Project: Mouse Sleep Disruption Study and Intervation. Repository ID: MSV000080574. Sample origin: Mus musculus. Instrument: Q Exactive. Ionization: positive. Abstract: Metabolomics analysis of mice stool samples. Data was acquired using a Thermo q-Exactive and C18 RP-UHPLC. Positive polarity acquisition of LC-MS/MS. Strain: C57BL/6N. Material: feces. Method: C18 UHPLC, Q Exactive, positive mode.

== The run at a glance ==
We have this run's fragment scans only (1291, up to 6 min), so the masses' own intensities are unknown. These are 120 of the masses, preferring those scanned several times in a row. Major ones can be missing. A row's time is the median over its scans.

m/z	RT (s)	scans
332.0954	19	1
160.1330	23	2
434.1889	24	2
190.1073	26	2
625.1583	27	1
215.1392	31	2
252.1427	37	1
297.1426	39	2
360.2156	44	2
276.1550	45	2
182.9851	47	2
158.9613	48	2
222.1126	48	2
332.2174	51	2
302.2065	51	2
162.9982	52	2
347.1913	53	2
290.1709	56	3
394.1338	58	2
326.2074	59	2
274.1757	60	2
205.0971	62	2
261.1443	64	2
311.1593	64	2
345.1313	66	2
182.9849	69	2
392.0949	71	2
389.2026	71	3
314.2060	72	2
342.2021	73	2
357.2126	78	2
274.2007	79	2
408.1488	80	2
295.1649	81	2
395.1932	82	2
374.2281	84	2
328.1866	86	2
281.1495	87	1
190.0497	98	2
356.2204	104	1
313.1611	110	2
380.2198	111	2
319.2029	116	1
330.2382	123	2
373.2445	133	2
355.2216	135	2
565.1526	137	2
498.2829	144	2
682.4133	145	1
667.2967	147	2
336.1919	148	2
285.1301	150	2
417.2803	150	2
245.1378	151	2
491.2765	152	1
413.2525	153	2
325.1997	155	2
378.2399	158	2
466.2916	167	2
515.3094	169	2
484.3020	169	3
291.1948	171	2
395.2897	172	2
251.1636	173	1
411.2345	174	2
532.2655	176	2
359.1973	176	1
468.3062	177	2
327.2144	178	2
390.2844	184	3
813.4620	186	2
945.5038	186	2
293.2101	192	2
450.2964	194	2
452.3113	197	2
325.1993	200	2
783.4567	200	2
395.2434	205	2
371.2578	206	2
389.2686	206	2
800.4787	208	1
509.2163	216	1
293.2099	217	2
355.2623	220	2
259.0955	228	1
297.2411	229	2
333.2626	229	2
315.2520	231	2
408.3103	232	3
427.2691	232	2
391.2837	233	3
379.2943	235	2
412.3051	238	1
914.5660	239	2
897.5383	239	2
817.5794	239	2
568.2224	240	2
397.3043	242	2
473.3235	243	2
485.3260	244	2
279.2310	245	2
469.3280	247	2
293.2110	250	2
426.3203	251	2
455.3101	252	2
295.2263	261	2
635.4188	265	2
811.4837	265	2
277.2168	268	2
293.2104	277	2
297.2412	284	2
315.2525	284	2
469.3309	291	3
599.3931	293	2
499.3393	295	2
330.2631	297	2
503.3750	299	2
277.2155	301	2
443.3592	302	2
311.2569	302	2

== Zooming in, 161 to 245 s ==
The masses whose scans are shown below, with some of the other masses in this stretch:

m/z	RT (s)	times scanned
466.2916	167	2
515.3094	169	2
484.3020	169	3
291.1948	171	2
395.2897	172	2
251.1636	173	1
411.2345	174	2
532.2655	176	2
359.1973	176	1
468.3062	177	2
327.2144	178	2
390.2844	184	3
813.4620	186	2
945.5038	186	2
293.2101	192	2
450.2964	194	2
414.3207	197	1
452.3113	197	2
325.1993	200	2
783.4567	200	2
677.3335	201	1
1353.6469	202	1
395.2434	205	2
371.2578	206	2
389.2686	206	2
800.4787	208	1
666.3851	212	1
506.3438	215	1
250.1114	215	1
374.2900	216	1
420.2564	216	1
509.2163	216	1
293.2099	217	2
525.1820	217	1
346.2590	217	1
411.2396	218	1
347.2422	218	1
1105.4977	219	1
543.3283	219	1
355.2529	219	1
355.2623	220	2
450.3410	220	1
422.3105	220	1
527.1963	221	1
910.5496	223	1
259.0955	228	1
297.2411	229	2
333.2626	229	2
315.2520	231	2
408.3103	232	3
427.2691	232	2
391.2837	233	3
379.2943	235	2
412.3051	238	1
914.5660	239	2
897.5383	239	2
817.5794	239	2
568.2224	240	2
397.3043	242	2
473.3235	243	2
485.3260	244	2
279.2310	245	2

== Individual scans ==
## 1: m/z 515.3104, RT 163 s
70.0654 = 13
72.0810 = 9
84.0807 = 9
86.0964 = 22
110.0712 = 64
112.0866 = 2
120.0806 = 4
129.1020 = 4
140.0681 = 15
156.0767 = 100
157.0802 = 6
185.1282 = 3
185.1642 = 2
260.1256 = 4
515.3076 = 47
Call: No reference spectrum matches. No formula scored well. Small ions: 86.0964 C5H12N+, 84.0807 C5H10N+, 72.0810 C4H10N+, 70.0654 C4H8N+. Possible markers: 86.0964 (leucine or isoleucine immonium).

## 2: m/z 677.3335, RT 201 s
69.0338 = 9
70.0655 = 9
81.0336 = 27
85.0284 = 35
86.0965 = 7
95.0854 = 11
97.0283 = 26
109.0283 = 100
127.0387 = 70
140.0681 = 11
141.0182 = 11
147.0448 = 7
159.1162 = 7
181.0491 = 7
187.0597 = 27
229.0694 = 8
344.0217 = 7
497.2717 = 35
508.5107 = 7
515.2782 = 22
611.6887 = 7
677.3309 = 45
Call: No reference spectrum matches. No formula scored well. Precursor loses C6H12O6 to 497.2717. Small ions: 159.1162 C12H15+, 95.0854 C7H11+, 86.0965 C5H12N+, 85.0284 C4H5O2+, 81.0336 C5H5O+, 70.0655 C4H8N+, 69.0338 C4H5O+.

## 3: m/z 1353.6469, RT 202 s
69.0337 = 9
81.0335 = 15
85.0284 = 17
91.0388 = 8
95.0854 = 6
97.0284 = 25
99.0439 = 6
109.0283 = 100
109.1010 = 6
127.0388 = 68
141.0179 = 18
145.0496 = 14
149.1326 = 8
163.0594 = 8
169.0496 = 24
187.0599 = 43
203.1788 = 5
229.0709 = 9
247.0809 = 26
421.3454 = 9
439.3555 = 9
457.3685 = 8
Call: C70H89N12O16+; most likely C35H44N6O8 as [2M+H]+. No structure assigned. Another ion of the same compound would help confirm this.
Peak formulas, by exact mass:
- 69.0337 C4H5O+
- 81.0335 C5H5O+
- 85.0284 C4H5O2+
- 91.0388 C3H7O3+
- 95.0854 C7H11+
- 97.0284 C5H5O2+
- 99.0439 C5H7O2+
- 109.0283 C6H5O2+
- 109.1010 C8H13+
- 127.0388 C6H7O3+
- 141.0179 C6H5O4+
- 145.0496 C6H9O4+
- 149.1326 C11H17+
- 163.0594 C6H11O5+
- 169.0496 C8H9O4+
- 187.0599 C8H11O5+
- 203.1788 C15H23+
- 421.3454 C30H45O+
- 457.3685 C30H49O3+

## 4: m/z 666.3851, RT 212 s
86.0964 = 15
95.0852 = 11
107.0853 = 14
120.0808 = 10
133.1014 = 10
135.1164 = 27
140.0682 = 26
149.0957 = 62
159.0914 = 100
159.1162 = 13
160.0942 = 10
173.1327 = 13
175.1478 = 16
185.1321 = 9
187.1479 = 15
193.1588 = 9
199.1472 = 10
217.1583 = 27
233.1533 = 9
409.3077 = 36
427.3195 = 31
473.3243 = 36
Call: C35H56NO11+; most likely C35H52O11 as [M+NH4]+. No structure assigned. A better scan would help confirm this.
Peak formulas, by exact mass:
- 95.0852 C7H11+
- 107.0853 C8H11+
- 133.1014 C10H13+
- 135.1164 C10H15+
- 149.0957 C10H13O+
- 159.1162 C12H15+
- 173.1327 C13H17+
- 175.1478 C13H19+
- 185.1321 C14H17+
- 187.1479 C14H19+
- 193.1588 C13H21O+
- 199.1472 C15H19+
- 217.1583 C15H21O+
- 233.1533 C15H21O2+
- 409.3077 C28H41O2+
- 427.3195 C28H43O3+
- 473.3243 C29H45O5+

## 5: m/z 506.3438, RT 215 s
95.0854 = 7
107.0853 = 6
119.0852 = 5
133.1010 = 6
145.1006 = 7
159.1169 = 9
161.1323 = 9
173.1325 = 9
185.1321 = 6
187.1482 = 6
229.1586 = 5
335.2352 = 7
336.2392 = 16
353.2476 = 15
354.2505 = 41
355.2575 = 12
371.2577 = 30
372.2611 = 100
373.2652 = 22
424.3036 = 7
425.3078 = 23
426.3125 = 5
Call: Tentative composition C29H48NO6+. A better scan would help confirm this. Much of the strong signal is not assigned to this ion.

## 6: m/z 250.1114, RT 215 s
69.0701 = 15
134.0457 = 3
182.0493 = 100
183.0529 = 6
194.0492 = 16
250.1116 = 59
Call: [M+H]+ of C11H15N5S; best candidate, uncertain: N-(3-methylbut-2-enyl)-2-methylsulfanyl-7H-purin-6-amine, CSc1nc(NCC=C(C)C)c2[nH]cnc2n1.
Peak formulas, by exact mass:
- 69.0701 C5H9+
- 182.0493 C6H8N5S+ (C5H8 lost)
- 194.0492 C7H8N5S+ (C4H8 lost)
- 250.1116 C11H16N5S+ precursor
Candidates for C11H15N5S [M+H]+, with the chance of each:
- N-(3-methylbut-2-enyl)-2-methylsulfanyl-7H-purin-6-amine, CSc1nc(NCC=C(C)C)c2[nH]cnc2n1: 0.62
- other: 0.38

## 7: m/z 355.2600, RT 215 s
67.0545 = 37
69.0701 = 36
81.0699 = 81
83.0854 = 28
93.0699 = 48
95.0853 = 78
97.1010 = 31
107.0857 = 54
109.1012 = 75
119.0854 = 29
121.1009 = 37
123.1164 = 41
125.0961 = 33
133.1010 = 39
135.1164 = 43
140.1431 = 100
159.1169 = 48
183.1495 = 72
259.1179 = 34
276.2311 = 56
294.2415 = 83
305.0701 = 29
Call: Tentative composition C19H35N2O4+. A better scan would help confirm this.
Peak formulas, by exact mass:
- 67.0545 C5H7+
- 69.0701 C5H9+
- 81.0699 C6H9+
- 83.0854 C6H11+
- 93.0699 C7H9+
- 95.0853 C7H11+
- 97.1010 C7H13+
- 107.0857 C8H11+
- 109.1012 C8H13+
- 119.0854 C9H11+
- 123.1164 C9H15+
- 125.0961 C8H13O+
- 133.1010 C10H13+
- 135.1164 C10H15+
- 140.1431 C9H18N+
- 159.1169 C12H15+
- 183.1495 C10H19N2O+
- 276.2311 C18H30NO+ (CH5NO3 lost)
- 294.2415 C18H32NO2+ (CH3NO2 lost)

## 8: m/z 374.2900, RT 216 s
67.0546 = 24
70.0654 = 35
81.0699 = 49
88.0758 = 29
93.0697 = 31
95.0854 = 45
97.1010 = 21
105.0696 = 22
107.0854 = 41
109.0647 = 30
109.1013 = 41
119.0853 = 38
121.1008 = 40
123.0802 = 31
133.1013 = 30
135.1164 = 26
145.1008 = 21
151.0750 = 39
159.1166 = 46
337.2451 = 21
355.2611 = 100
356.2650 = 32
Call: Tentative composition C20H40NO5+.
Peak formulas, by exact mass:
- 67.0546 C5H7+
- 81.0699 C6H9+
- 93.0697 C7H9+
- 95.0854 C7H11+
- 97.1010 C7H13+
- 105.0696 C8H9+
- 107.0854 C8H11+
- 109.0647 C7H9O+
- 109.1013 C8H13+
- 119.0853 C9H11+
- 123.0802 C8H11O+
- 133.1013 C10H13+
- 135.1164 C10H15+
- 145.1008 C11H13+
- 151.0750 C9H11O2+
- 159.1166 C12H15+

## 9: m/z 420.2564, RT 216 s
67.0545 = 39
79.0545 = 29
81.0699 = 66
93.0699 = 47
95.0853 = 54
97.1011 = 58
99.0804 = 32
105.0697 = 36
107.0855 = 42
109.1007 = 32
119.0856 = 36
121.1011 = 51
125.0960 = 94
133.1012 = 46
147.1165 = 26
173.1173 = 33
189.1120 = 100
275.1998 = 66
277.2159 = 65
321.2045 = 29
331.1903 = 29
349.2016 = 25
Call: Tentative composition C20H38NO8+.
Peak formulas, by exact mass:
- 67.0545 C5H7+
- 79.0545 C6H7+
- 81.0699 C6H9+
- 93.0699 C7H9+
- 95.0853 C7H11+
- 97.1011 C7H13+
- 99.0804 C6H11O+
- 105.0697 C8H9+
- 107.0855 C8H11+
- 109.1007 C8H13+
- 119.0856 C9H11+
- 125.0960 C8H13O+
- 133.1012 C10H13+
- 147.1165 C11H15+
- 173.1173 C9H17O3+
- 189.1120 C9H17O4+
- 275.1998 C18H27O2+
- 277.2159 C18H29O2+
- 321.2045 C19H29O4+
- 331.1903 C20H27O4+
- 349.2016 C20H29O5+

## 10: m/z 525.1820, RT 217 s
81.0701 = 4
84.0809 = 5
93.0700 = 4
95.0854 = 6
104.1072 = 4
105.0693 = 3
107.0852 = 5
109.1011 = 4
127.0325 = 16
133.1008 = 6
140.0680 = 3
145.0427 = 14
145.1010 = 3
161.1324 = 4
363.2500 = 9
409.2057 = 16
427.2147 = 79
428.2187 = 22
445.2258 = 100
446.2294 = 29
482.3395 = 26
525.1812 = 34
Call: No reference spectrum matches. No formula scored well. Precursor loses SO3 to 445.2258. Small ions: 133.1008 C10H13+, 107.0852 C8H11+, 95.0854 C7H11+.

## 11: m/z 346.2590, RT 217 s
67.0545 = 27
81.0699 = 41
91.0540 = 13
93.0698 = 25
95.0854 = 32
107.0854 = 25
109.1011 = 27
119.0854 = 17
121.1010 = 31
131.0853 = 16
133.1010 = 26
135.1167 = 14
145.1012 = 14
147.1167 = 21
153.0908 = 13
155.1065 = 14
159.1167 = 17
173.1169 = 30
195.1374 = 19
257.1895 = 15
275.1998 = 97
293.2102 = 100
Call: Tentatively the lipid FA 18:2;O3 (C18H32O5, [M+NH4]+).
Peak formulas, by exact mass:
- 67.0545 C5H7+
- 81.0699 C6H9+
- 91.0540 C7H7+
- 93.0698 C7H9+
- 95.0854 C7H11+
- 107.0854 C8H11+
- 109.1011 C8H13+
- 119.0854 C9H11+
- 131.0853 C10H11+
- 133.1010 C10H13+
- 135.1167 C10H15+
- 145.1012 C11H13+
- 147.1167 C11H15+
- 153.0908 C9H13O2+
- 155.1065 C9H15O2+
- 159.1167 C12H15+
- 173.1169 C9H17O3+
- 257.1895 C18H25O+
- 275.1998 C18H27O2+
- 293.2102 C18H29O3+ (2 H2O + NH3 lost)

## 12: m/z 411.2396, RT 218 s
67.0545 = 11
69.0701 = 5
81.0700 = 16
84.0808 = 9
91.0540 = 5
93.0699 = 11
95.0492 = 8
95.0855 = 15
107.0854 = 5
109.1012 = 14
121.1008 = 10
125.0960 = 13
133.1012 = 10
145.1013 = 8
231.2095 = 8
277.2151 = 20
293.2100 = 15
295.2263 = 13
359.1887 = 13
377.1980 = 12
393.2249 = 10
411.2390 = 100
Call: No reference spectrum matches. No formula scored well. Small ions: 145.1013 C11H13+, 133.1012 C10H13+, 109.1012 C8H13+, 107.0854 C8H11+, 95.0855 C7H11+, 95.0492 C6H7O+, 93.0699 C7H9+, 91.0540 C7H7+, 84.0808 C5H10N+, 81.0700 C6H9+, 69.0701 C5H9+, 67.0545 C5H7+. Possible markers: 91.0540 (benzyl or tropylium), 84.0808 (lysine or pipecolate immonium).

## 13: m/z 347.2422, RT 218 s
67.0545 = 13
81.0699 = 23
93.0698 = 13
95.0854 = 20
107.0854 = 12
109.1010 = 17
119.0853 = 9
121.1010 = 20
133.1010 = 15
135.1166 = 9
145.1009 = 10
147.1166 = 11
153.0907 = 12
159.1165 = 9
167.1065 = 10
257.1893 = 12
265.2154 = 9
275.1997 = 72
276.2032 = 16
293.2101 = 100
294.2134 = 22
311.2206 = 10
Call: C18H35O6+; most likely C18H34O6 as [M+H]+. No structure assigned. Likely class: Fatty Acyls.
Peak formulas, by exact mass:
- 67.0545 C5H7+
- 81.0699 C6H9+
- 93.0698 C7H9+
- 95.0854 C7H11+
- 107.0854 C8H11+
- 109.1010 C8H13+
- 119.0853 C9H11+
- 133.1010 C10H13+
- 135.1166 C10H15+
- 145.1009 C11H13+
- 147.1166 C11H15+
- 153.0907 C9H13O2+
- 159.1165 C12H15+
- 167.1065 C10H15O2+
- 257.1893 C18H25O+
- 265.2154 C17H29O2+
- 275.1997 C18H27O2+
- 293.2101 C18H29O3+ (3 H2O lost)
- 311.2206 C18H31O4+ (2 H2O lost)

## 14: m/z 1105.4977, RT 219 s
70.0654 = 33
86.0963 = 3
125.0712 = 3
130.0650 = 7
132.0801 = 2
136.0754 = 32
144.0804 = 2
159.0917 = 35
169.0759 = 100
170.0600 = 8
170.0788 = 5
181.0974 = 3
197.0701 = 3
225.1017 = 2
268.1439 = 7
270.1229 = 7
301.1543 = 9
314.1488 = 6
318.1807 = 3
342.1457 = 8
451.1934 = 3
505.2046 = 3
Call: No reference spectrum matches. No formula scored well. Small ions: 159.0917 C10H11N2+, 130.0650 C9H8N+, 70.0654 C4H8N+. Possible markers: 159.0917 (tryptophan immonium), 70.0654 (proline immonium).

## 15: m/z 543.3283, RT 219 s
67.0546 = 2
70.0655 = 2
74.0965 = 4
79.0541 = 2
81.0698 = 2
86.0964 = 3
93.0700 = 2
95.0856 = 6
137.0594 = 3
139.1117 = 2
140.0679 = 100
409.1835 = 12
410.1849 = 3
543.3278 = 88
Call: The ion is C30H48NaO7+. Another ion of the same compound would help confirm this. Much of the strong signal is not assigned to this ion.

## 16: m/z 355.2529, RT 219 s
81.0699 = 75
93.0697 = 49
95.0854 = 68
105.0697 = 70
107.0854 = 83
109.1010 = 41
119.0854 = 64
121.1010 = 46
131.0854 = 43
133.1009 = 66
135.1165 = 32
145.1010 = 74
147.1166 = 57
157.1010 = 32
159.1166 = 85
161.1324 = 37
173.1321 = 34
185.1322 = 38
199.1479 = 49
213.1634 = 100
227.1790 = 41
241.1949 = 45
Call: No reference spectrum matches. No formula scored well. Small ions: 161.1324 C12H17+, 147.1166 C11H15+, 145.1010 C11H13+, 135.1165 C10H15+, 133.1009 C10H13+, 131.0854 C10H11+, 119.0854 C9H11+, 109.1010 C8H13+, 107.0854 C8H11+, 105.0697 C8H9+, 95.0854 C7H11+, 93.0697 C7H9+, 81.0699 C6H9+.

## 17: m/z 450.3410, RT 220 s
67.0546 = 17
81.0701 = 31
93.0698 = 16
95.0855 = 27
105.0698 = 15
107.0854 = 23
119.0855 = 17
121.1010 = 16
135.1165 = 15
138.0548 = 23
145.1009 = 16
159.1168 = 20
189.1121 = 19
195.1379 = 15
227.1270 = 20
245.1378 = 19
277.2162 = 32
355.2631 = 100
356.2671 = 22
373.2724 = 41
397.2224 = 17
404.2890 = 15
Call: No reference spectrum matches. No formula scored well. Small ions: 159.1168 C12H15+, 145.1009 C11H13+, 135.1165 C10H15+, 119.0855 C9H11+, 107.0854 C8H11+, 105.0698 C8H9+, 95.0855 C7H11+, 93.0698 C7H9+, 81.0701 C6H9+, 67.0546 C5H7+.

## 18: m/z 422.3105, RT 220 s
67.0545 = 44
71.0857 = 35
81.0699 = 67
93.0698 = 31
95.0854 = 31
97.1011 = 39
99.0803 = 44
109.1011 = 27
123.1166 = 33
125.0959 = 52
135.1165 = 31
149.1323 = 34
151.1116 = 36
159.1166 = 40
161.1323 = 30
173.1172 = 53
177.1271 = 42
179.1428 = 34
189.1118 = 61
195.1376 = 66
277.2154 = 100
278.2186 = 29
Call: Likely the lipid MG 18:1;O3 (C21H40O7, [M+NH4]+).
Peak formulas, by exact mass:
- 67.0545 C5H7+
- 71.0857 C5H11+
- 81.0699 C6H9+
- 93.0698 C7H9+
- 95.0854 C7H11+
- 97.1011 C7H13+
- 99.0803 C6H11O+
- 109.1011 C8H13+
- 123.1166 C9H15+
- 125.0959 C8H13O+
- 135.1165 C10H15+
- 149.1323 C11H17+
- 151.1116 C10H15O+
- 159.1166 C12H15+
- 161.1323 C12H17+
- 173.1172 C9H17O3+
- 177.1271 C12H17O+
- 179.1428 C12H19O+
- 189.1118 C9H17O4+
- 195.1376 C12H19O2+
- 277.2154 C18H29O2+

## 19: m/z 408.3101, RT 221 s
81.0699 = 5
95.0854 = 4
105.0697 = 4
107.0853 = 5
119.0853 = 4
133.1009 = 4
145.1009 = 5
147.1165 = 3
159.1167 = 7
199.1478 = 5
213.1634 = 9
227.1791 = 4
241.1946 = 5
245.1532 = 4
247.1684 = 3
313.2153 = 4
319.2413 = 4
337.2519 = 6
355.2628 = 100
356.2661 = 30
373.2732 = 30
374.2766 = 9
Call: [M+NH4]+ of C24H38O4; a weak lead is 7alpha-hydroxy-3-oxo-5beta-cholan-24-oate, CC(CCC(=O)O)C1CCC2C3C(O)CC4CC(=O)CCC4(C)C3CCC12C or something close to it. Likely class: Steroids and steroid derivatives.
Peak formulas, by exact mass:
- 81.0699 C6H9+
- 107.0853 C8H11+
- 119.0853 C9H11+
- 133.1009 C10H13+
- 145.1009 C11H13+
- 159.1167 C12H15+
- 199.1478 C15H19+
- 213.1634 C16H21+
- 337.2519 C24H33O+
- 355.2628 C24H35O2+ (2 H2O + NH3 lost)
- 373.2732 C24H37O3+ (H2O + NH3 lost)

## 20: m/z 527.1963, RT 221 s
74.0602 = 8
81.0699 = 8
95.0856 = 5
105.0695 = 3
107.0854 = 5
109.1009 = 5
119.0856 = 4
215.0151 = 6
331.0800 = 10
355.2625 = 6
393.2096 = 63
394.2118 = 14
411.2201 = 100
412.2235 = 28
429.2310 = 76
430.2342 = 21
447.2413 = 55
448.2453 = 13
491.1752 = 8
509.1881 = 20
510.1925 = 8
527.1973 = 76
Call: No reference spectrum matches. No formula scored well. Precursor loses H2O to 509.1881, SO3 to 447.2413. Small ions: 81.0699 C6H9+, 74.0602 C3H8NO+.

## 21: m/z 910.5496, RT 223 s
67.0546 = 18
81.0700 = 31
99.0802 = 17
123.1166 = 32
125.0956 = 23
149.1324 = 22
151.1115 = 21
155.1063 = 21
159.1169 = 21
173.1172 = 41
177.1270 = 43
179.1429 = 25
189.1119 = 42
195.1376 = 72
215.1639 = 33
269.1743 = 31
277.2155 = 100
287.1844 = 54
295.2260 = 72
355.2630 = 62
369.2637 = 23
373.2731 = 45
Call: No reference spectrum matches. No formula scored well. Small ions: 159.1169 C12H15+, 149.1324 C11H17+, 123.1166 C9H15+, 81.0700 C6H9+, 67.0546 C5H7+.

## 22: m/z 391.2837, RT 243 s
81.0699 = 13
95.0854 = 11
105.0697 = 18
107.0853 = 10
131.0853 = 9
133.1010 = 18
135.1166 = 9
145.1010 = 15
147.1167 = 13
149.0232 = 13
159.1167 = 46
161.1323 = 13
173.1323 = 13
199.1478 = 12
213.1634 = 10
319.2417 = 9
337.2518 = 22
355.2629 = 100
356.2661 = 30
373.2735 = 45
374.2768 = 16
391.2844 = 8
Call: This mass peaks at the same time as that of scan 19, and together they fit one molecule, C24H38O4, as [M+NH4]+ there and [M+H]+ here. From this scan alone: [M+H-H2O]+ of C24H40O5; probably cholic acid, CC(CCC(=O)O)C1CCC2C3C(O)CC4CC(O)CCC4(C)C3CC(O)C12C or a near isomer. Likely class: Steroids and steroid derivatives.
Peak formulas, by exact mass:
- 81.0699 C6H9+
- 95.0854 C7H11+
- 105.0697 C8H9+
- 107.0853 C8H11+
- 131.0853 C10H11+
- 133.1010 C10H13+
- 135.1166 C10H15+
- 145.1010 C11H13+
- 147.1167 C11H15+
- 149.0232 C8H5O3+
- 159.1167 C12H15+
- 161.1323 C12H17+
- 173.1323 C13H17+
- 199.1478 C15H19+
- 213.1634 C16H21+
- 319.2417 C24H31+
- 337.2518 C24H33O+ (3 H2O lost)
- 355.2629 C24H35O2+ (2 H2O lost)
- 373.2735 C24H37O3+ (H2O lost)
- 391.2844 C24H39O4+ precursor
Candidates, with the chance of each:
- cholic acid, CC(CCC(=O)O)C1CCC2C3C(O)CC4CC(O)CCC4(C)C3CC(O)C12C as [M+H-H2O]+: 0.35
- CC(CCC(=O)O)C1CCC2C3CCC4CC(O)CCC4(C)C34OC4CC12C as [M+H]+: 0.04
- 3beta-Hydroxy-11-oxo-5beta-cholan-24-oic Acid, CC(CCC(=O)O)C1CCC2C3CCC4CC(O)CCC4(C)C3C(=O)CC12C as [M+H]+: 0.04
- CC(CCC(=O)O)C1CCC2C3C(O)CC4CC(O)CCC4(C)C3C(O)CC12C as [M+H-H2O]+: 0.04
- 3alpha,12alpha,15alpha-Trihydroxy-5beta-cholan-24-oic Acid, CC(CCC(=O)O)C1CC(O)C2C3CCC4CC(O)CCC4(C)C3CC(O)C12C as [M+H-H2O]+: 0.04
- other: 0.49

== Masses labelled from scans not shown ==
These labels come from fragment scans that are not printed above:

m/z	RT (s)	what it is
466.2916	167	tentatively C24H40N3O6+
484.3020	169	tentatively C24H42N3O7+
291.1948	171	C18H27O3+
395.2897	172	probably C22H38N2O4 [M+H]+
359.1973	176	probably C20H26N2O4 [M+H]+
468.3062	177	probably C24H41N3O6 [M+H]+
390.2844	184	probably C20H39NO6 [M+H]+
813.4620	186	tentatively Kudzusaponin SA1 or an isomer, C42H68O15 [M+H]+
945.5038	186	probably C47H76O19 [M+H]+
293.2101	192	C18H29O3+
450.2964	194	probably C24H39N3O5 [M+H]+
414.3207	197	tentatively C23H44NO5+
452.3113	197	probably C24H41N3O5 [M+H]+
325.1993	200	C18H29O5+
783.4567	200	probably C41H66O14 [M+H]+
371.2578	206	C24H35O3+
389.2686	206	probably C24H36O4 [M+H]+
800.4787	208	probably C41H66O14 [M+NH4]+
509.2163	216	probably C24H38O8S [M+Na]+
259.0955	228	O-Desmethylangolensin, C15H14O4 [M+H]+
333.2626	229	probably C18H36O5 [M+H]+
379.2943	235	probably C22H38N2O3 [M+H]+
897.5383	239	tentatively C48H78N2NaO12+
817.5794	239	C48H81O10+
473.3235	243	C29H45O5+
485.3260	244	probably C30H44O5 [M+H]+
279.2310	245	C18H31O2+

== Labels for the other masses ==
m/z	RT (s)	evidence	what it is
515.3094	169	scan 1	unknown
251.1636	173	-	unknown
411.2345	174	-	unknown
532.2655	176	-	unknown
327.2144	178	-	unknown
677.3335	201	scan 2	unknown
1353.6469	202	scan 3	probably C35H44N6O8 [2M+H]+
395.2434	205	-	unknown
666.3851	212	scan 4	probably C35H52O11 [M+NH4]+
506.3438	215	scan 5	tentatively C29H48NO6+ (the spectrum may be mixed)
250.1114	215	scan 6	tentatively N-(3-methylbut-2-enyl)-2-methylsulfanyl-7H-purin-6-amine, C11H15N5S [M+H]+
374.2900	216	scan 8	tentatively C20H40NO5+
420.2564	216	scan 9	tentatively C20H38NO8+
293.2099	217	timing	probably [M+H-2H2O]+ of the molecule that gives 346.2590 (tentatively FA 18:2;O3)
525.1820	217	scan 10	unknown
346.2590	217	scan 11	tentatively FA 18:2;O3, C18H32O5 [M+NH4]+
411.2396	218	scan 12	unknown
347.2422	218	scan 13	probably C18H34O6 [M+H]+
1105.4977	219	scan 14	unknown
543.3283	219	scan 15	probably C30H48NaO7+ (the spectrum may be mixed)
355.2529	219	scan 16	unknown
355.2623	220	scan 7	tentatively C19H35N2O4+
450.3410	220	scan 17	unknown
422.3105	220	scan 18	likely MG 18:1;O3, C21H40O7 [M+NH4]+
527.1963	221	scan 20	unknown
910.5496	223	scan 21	unknown
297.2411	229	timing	probably [M+H-2H2O]+ of the molecule that gives 333.2626 (C18H36O5)
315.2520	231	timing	probably [M+H-H2O]+ of the molecule that gives 333.2626 (C18H36O5)
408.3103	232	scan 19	tentatively 7alpha-hydroxy-3-oxo-5beta-cholan-24-oate or an isomer, C24H38O4 [M+NH4]+
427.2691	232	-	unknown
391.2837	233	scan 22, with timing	likely cholic acid or an isomer, C24H40O5 [M+H-H2O]+, though it may just be [M+H]+ of the molecule that gives 408.3103 (tentatively 7alpha-hydroxy-3-oxo-5beta-cholan-24-oate or an isomer)
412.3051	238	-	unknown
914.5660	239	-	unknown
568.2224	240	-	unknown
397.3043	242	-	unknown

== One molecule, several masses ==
- At 217 s, 2 masses probably come from one molecule, tentatively FA 18:2;O3 (C18H32O5): 346.2590 [M+NH4]+ and 293.2099 [M+H-2H2O]+.
- At 229 s, 3 masses probably come from one molecule, C18H36O5: 333.2626 [M+H]+, 315.2520 [M+H-H2O]+ and 297.2411 [M+H-2H2O]+.